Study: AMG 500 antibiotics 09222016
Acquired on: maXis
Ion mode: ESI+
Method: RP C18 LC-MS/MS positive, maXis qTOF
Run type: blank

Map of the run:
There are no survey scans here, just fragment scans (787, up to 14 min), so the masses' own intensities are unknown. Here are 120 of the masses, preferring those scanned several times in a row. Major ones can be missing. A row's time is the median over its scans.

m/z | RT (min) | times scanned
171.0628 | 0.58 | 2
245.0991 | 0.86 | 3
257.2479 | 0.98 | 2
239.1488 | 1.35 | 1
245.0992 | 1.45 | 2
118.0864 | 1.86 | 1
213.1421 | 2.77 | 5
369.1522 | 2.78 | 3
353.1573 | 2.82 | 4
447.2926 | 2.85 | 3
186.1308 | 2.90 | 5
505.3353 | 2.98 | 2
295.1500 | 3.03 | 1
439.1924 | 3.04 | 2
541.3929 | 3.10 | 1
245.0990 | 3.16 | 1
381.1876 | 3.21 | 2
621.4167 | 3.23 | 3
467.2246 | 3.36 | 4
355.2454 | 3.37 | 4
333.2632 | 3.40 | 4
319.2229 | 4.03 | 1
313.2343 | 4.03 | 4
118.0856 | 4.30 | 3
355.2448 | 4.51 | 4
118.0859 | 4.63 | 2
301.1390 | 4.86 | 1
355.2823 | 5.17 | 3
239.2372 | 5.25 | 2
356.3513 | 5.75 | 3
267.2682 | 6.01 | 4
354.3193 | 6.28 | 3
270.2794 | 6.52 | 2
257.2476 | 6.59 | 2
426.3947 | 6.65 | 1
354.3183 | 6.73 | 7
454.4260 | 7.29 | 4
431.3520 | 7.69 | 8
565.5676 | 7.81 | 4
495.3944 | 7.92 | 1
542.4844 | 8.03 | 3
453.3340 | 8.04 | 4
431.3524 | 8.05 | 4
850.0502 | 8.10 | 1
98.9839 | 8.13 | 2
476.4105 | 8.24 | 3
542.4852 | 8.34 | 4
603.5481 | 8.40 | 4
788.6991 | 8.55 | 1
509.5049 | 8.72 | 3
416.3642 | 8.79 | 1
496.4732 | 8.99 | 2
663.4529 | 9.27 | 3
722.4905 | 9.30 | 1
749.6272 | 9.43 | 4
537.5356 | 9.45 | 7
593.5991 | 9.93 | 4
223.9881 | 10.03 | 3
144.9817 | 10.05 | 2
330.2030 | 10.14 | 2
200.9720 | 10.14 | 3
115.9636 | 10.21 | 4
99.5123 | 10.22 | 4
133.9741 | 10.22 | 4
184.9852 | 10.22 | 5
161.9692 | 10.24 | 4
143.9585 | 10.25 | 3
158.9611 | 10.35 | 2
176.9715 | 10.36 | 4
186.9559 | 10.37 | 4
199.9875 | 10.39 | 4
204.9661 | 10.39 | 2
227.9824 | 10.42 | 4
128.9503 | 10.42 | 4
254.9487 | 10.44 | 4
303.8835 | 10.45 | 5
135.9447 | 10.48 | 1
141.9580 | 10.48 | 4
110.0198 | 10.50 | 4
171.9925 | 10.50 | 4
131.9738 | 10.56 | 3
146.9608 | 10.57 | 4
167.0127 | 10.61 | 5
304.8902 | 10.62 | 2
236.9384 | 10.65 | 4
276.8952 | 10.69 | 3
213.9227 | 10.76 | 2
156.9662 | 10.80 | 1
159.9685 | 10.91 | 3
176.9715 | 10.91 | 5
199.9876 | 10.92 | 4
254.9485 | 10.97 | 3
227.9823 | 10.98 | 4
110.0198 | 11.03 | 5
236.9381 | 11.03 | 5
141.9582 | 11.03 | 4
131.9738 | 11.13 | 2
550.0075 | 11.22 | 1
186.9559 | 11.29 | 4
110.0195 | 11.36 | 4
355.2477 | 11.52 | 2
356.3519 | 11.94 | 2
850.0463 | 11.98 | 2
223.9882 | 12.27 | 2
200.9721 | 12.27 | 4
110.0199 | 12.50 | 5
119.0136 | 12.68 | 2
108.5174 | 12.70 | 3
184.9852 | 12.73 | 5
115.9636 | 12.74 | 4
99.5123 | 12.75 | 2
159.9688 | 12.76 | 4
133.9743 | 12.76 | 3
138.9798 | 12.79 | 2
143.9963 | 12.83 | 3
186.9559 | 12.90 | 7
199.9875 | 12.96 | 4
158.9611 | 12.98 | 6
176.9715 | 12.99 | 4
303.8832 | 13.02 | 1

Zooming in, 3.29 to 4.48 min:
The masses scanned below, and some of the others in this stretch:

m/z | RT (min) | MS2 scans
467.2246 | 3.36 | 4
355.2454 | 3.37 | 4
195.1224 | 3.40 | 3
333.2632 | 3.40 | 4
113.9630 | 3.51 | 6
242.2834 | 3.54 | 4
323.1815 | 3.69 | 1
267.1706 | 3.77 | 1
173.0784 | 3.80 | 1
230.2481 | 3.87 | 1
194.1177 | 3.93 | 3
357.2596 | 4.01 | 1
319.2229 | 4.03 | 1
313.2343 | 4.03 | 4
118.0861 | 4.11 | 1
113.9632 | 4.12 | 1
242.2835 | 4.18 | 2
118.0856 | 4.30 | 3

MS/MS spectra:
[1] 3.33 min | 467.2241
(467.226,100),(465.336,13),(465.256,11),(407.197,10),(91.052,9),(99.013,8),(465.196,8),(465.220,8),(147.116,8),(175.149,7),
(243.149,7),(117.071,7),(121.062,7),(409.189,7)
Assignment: Best ion formula, uncertain: C22H36NaO9+. A better scan would help confirm this.

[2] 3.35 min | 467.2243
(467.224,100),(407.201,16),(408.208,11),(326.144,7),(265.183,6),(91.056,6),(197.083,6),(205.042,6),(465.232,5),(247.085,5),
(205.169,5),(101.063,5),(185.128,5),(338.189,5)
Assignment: Best ion formula, uncertain: C22H36NaO9+. A better scan would help confirm this.

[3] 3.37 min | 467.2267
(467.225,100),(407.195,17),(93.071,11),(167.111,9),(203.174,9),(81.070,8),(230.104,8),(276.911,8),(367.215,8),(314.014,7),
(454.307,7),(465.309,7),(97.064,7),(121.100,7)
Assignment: Best ion formula, uncertain: C22H36NaO9+. A better scan would help confirm this.

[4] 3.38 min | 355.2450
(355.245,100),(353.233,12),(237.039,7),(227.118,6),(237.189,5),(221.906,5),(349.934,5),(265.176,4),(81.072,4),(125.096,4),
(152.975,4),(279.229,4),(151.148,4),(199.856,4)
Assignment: Best ion formula, uncertain: C18H36NaO5+. Another ion of the same compound would help confirm this.

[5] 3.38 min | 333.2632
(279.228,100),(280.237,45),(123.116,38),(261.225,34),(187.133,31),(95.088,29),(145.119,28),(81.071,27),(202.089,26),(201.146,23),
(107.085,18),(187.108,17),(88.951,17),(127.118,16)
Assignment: Best ion formula, uncertain: C18H37O5+. Much of the strong signal is not assigned to this ion.

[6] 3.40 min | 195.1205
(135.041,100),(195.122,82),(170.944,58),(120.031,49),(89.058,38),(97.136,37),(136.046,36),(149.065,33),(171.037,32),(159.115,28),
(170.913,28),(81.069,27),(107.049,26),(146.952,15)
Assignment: Best ion formula, uncertain: C11H16NO2+. What was isolated is the M+1 isotope of that ion.

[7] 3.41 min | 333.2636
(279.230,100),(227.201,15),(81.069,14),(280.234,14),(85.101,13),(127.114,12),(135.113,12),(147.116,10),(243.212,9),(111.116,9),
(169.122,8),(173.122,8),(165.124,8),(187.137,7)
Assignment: Ion C18H37O5+, likely [M+H]+ of C18H36O5; structure open.
Annotated peaks:
m/z 279.230 C18H31O2+ (loss of 3 H2O)
m/z 243.212 C18H27+
m/z 227.201 C14H27O2+
m/z 169.122 C10H17O2+
m/z 147.116 C11H15+
m/z 111.116 C8H15+
m/z 85.101 C6H13+
m/z 81.069 C6H9+
Structure candidates for C18H36O5 [M+H]+, most likely first:
9,10,12-trihydroxyoctadecanoic acid, CCCCCCC(O)CC(O)C(O)CCCCCCCC(=O)O 0.20
9,10,13-trihydroxystearic acid, CCCCCC(O)CCC(O)C(O)CCCCCCCC(=O)O 0.10
Isophloionolic acid, O=C(O)CCCCCCCC(O)C(O)CCCCCCCCO 0.05
10,13,16-trihydroxyoctadecanoic acid, CCC(O)CCC(O)CCC(O)CCCCCCCCC(=O)O 0.05
9,10,14-trihydroxyoctadecanoic acid, CCCCC(O)CCCC(O)C(O)CCCCCCCC(=O)O 0.04
other 0.56

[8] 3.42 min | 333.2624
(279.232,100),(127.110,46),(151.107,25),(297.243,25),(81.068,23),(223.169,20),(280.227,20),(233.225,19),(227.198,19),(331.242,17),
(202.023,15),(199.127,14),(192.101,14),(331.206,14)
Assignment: Best ion formula, uncertain: C18H37O5+. A better scan would help confirm this.

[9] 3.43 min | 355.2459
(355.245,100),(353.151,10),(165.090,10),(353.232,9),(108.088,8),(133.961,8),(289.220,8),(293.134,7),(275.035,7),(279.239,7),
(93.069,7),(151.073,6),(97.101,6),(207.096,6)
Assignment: Elutes with scan 7, and together they fit one molecule, C18H36O5, as [M+H]+ there and [M+Na]+ here. So this ion is probably C18H36NaO5+.

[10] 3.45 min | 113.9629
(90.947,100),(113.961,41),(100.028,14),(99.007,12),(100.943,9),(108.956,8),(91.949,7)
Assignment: Likely inorganic or metal-containing ion.

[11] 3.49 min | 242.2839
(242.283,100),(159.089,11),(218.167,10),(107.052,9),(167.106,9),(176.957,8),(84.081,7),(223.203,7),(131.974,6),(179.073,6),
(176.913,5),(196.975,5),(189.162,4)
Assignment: Best ion formula, uncertain: C16H36N+.

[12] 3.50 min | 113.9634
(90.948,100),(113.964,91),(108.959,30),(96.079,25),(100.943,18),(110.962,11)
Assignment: Probably not a sample metabolite as such: iron adduct ion, FeC2H4NO+. A better scan would help confirm this.

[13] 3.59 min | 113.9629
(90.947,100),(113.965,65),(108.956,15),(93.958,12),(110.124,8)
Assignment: Likely inorganic or metal-containing ion.

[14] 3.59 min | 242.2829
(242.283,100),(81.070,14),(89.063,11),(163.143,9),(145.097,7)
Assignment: Best ion formula, uncertain: C16H36N+. A better scan would help confirm this.

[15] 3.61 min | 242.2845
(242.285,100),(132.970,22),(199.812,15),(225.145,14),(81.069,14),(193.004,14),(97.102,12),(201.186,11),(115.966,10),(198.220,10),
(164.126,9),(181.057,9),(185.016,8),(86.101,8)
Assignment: Best ion formula, uncertain: C16H36N+.

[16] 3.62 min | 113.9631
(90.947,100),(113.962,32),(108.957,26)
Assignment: Probably not a sample metabolite as such: iron adduct ion, FeC2H4NO+. A better scan would help confirm this.

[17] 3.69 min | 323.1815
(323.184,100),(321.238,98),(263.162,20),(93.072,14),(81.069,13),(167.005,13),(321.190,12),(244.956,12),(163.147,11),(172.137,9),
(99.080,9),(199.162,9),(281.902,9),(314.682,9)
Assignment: Best ion formula, uncertain: C16H28NaO5+. A better scan would help confirm this.

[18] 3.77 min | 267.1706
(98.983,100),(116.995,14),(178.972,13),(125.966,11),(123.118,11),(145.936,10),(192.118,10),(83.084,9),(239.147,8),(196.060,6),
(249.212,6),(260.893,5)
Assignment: Ion C12H28O4P+, likely [M+H]+ of C12H27O4P; structure open. Class: Organic phosphoric acids and derivatives. A better scan would help confirm this.
Annotated peaks:
m/z 98.983 H4O4P+
Structure candidates for C12H27O4P [M+H]+, most likely first:
Tributyl phosphate, CCCCOP(=O)(OCCCC)OCCCC 0.28
other 0.72

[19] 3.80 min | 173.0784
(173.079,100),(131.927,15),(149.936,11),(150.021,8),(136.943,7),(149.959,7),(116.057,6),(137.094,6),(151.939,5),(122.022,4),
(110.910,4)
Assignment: Ion formula C6H14NaO4+; adduct and structure open. Another ion of the same compound would help confirm this.

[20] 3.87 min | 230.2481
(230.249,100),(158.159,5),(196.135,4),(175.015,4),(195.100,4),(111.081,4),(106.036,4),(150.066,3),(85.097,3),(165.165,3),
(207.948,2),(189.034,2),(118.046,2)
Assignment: Best ion formula, uncertain: C14H32NO+.

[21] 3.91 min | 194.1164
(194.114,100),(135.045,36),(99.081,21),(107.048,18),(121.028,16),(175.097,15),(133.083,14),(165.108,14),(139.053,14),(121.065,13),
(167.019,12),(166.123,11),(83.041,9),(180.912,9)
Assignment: Not annotated.

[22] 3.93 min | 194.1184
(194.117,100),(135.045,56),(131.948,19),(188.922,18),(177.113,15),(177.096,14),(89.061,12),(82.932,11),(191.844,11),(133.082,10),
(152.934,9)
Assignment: Best ion formula, uncertain: C11H16NO2+.

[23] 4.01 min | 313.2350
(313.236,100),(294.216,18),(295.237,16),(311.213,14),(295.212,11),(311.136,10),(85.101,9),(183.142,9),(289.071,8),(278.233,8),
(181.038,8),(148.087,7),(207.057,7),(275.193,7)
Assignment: Unknown.

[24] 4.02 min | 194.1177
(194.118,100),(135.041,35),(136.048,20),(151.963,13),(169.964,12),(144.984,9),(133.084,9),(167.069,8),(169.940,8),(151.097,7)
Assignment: Best ion formula, uncertain: C11H16NO2+.

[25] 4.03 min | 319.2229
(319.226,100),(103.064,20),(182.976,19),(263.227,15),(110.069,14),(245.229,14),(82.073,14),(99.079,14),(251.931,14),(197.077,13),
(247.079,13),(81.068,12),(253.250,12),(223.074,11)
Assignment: Ion formula C18H32NaO3+; adduct and structure open. Another ion of the same compound would help confirm this.

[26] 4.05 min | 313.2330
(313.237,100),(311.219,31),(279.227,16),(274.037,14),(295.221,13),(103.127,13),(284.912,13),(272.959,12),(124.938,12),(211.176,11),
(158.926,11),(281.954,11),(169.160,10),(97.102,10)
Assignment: Neutral losses: H2O to 295.221.

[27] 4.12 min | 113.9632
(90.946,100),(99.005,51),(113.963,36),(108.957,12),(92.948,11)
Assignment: Likely inorganic or metal-containing ion.

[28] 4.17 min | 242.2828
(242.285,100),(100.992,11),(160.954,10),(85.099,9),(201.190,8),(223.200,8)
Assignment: Best ion formula, uncertain: C16H36N+. A better scan would help confirm this.

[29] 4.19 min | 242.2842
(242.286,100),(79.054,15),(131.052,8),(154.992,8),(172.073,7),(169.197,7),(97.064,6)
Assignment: Ion formula C16H36N+; adduct and structure open.

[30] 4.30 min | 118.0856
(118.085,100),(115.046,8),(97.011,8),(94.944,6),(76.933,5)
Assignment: Best ion formula, uncertain: C5H12NO2+. A better scan would help confirm this.

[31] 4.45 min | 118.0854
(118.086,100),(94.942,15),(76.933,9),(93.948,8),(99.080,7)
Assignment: Best ion formula, uncertain: C5H12NO2+. A better scan would help confirm this.

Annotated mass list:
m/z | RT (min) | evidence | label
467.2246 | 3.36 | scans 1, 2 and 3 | tentatively C22H36NaO9+
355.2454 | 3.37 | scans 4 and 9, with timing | probably [M+Na]+ of the molecule that gives 333.2632 (C18H36O5)
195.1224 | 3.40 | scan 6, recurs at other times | perhaps an isotope peak of C11H16NO2+ (perhaps background, or a peak's tail)
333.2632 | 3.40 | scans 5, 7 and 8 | probably C18H36O5 [M+H]+
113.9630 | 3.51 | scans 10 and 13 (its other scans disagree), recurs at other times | probably an inorganic or metal-containing ion (perhaps background, or a peak's tail)
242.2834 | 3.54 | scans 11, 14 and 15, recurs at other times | tentatively C16H36N+ (perhaps background, or a peak's tail)
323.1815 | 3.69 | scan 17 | tentatively C16H28NaO5+
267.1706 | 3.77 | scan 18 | probably C12H27O4P [M+H]+
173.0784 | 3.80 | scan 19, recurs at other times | probably C6H14NaO4+ (perhaps background, or a peak's tail)
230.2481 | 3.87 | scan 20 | tentatively C14H32NO+
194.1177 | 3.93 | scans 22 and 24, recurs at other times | tentatively C11H16NO2+ (perhaps background, or a peak's tail)
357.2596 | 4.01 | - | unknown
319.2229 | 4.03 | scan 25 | probably C18H32NaO3+
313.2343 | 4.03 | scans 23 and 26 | unknown
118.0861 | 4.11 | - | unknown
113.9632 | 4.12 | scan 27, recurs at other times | probably an inorganic or metal-containing ion (perhaps background, or a peak's tail)
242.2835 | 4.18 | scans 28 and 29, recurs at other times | tentatively C16H36N+ (perhaps background, or a peak's tail)
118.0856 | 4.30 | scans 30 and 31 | tentatively C5H12NO2+

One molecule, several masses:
- At 3.40 min, 2 masses probably come from one molecule, C18H36O5: 333.2632 [M+H]+ and 355.2454 [M+Na]+.